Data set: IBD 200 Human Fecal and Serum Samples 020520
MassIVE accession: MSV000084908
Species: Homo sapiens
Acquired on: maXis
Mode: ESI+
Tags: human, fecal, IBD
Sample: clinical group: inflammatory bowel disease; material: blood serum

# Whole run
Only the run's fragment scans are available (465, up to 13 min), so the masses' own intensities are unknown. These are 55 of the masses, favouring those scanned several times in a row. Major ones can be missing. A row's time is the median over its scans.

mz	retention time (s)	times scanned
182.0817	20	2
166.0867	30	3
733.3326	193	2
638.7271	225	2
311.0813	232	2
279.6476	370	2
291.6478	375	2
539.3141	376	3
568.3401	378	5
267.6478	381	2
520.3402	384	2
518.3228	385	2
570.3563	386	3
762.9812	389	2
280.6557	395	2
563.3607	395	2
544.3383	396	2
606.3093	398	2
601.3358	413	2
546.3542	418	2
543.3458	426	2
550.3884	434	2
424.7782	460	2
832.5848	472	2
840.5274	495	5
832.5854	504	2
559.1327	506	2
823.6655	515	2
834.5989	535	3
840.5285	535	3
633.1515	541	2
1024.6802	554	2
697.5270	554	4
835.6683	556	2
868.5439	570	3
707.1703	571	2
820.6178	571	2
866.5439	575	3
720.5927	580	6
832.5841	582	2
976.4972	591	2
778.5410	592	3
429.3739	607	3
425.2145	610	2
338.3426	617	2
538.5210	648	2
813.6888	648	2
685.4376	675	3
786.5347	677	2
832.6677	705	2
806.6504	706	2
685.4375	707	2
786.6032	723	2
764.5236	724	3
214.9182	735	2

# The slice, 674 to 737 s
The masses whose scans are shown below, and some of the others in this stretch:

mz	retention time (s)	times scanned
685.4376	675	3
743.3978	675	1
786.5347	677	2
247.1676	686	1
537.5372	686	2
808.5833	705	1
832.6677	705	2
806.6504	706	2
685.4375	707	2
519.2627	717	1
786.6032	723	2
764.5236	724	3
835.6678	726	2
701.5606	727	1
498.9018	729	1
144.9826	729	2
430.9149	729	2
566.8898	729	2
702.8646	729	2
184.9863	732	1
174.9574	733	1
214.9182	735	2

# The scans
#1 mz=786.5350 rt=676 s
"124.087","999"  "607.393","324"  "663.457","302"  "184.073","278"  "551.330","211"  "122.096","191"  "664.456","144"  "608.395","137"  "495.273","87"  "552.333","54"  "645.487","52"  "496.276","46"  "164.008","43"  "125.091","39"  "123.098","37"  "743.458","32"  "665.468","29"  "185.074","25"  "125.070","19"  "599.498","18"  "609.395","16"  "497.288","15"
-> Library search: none. No confident formula. By mass alone: 124.087 C6H10N3+, 122.096 C8H12N+.

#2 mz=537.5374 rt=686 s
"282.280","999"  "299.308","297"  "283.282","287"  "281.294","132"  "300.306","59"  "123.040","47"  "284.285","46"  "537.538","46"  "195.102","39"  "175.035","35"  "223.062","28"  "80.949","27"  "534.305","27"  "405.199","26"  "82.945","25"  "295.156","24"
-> Ion C34H69N2O2+, likely [M+H]+ of C34H68N2O2; structure open. A better scan would help confirm this. Estimated probability 0.93.
Peak assignments: 282.280 C18H36NO+ | 299.308 C18H39N2O+ | 537.538 precursor
Ranked candidates for C34H68N2O2 [M+H]+: 0.45 N-[2-(hexadecanoylamino)ethyl]hexadecanamide, CCCCCCCCCCCCCCCC(=O)NCCNC(=O)CCCCCCCCCCCCCCC | 0.55 none of these

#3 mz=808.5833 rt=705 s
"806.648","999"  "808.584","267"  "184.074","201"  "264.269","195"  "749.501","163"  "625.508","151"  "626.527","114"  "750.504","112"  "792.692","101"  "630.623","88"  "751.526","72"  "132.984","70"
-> Ion formula probably C44H84NNaO8P+. This ion alone may not settle the call.

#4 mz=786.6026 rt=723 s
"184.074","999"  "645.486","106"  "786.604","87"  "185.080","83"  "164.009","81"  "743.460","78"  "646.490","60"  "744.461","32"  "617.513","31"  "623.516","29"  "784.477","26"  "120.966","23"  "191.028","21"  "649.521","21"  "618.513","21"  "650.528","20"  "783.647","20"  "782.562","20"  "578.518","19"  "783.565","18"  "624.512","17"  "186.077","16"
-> Fragments are those of a phosphatidylcholine. Mass fits PC 36:2, C44H84NO8P, as [M+H]+.
Peak assignments: 645.486 C36H70O7P+ | 786.604 precursor

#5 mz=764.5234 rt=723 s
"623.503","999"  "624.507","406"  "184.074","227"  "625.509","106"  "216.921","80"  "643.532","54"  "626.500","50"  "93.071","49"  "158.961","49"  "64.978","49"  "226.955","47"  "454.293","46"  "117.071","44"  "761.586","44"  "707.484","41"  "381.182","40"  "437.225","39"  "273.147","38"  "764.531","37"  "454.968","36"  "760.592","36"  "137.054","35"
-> Composition C43H75NO8P+; not identified further.

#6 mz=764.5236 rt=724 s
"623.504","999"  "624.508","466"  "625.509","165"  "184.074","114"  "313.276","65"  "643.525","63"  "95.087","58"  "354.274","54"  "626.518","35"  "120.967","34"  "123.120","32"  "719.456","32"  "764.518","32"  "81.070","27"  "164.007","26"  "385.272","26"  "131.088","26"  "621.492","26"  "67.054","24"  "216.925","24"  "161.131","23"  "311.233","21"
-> Composition C43H75NO8P+; not identified further.

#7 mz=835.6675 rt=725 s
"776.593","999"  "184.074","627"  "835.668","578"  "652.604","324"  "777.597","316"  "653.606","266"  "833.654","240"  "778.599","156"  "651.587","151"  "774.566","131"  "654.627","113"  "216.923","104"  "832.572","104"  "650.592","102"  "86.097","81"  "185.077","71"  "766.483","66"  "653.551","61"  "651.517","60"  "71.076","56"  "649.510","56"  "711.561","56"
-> Ion C47H93N2NaO6P+, likely [M+Na]+ of C47H93N2O6P; structure open. Estimated probability 0.88. Likely class: Sphingolipids.
Peak assignments: 86.097 C5H12N+ | 776.593 C44H84NNaO6P+ (loss of C3H9N) | 835.668 precursor

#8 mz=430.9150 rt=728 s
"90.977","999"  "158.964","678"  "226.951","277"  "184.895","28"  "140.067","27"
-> Reads as salt cluster ion. Estimated probability 0.84.

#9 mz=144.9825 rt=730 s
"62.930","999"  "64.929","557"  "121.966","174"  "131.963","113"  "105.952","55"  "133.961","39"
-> Reads as inorganic or metal-containing ion. Estimated probability 0.80.

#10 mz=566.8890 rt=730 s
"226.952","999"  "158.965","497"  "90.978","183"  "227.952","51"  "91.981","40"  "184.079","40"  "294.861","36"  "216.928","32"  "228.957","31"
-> Reads as salt cluster ion. Estimated probability 0.80.

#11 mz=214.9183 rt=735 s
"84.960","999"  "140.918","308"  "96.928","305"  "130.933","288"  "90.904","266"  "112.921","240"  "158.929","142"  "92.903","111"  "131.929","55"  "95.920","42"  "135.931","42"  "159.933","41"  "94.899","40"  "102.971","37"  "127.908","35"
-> Reads as inorganic or metal-containing ion. Estimated probability 0.80.

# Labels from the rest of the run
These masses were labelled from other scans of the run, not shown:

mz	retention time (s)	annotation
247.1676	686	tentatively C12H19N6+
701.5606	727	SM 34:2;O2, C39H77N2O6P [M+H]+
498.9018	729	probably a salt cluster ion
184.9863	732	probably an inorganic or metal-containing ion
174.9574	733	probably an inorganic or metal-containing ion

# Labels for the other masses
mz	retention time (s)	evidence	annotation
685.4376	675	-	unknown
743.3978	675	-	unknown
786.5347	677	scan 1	unknown
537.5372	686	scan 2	probably C34H68N2O2 [M+H]+
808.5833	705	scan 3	tentatively C44H84NNaO8P+
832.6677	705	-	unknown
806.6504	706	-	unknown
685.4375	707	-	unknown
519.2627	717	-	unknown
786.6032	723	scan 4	PC 36:2, C44H84NO8P [M+H]+
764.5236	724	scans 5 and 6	probably C43H75NO8P+
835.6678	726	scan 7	probably C47H93N2O6P [M+Na]+
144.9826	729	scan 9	probably an inorganic or metal-containing ion
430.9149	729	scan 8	probably a salt cluster ion
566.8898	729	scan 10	probably a salt cluster ion
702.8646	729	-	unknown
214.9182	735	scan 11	probably an inorganic or metal-containing ion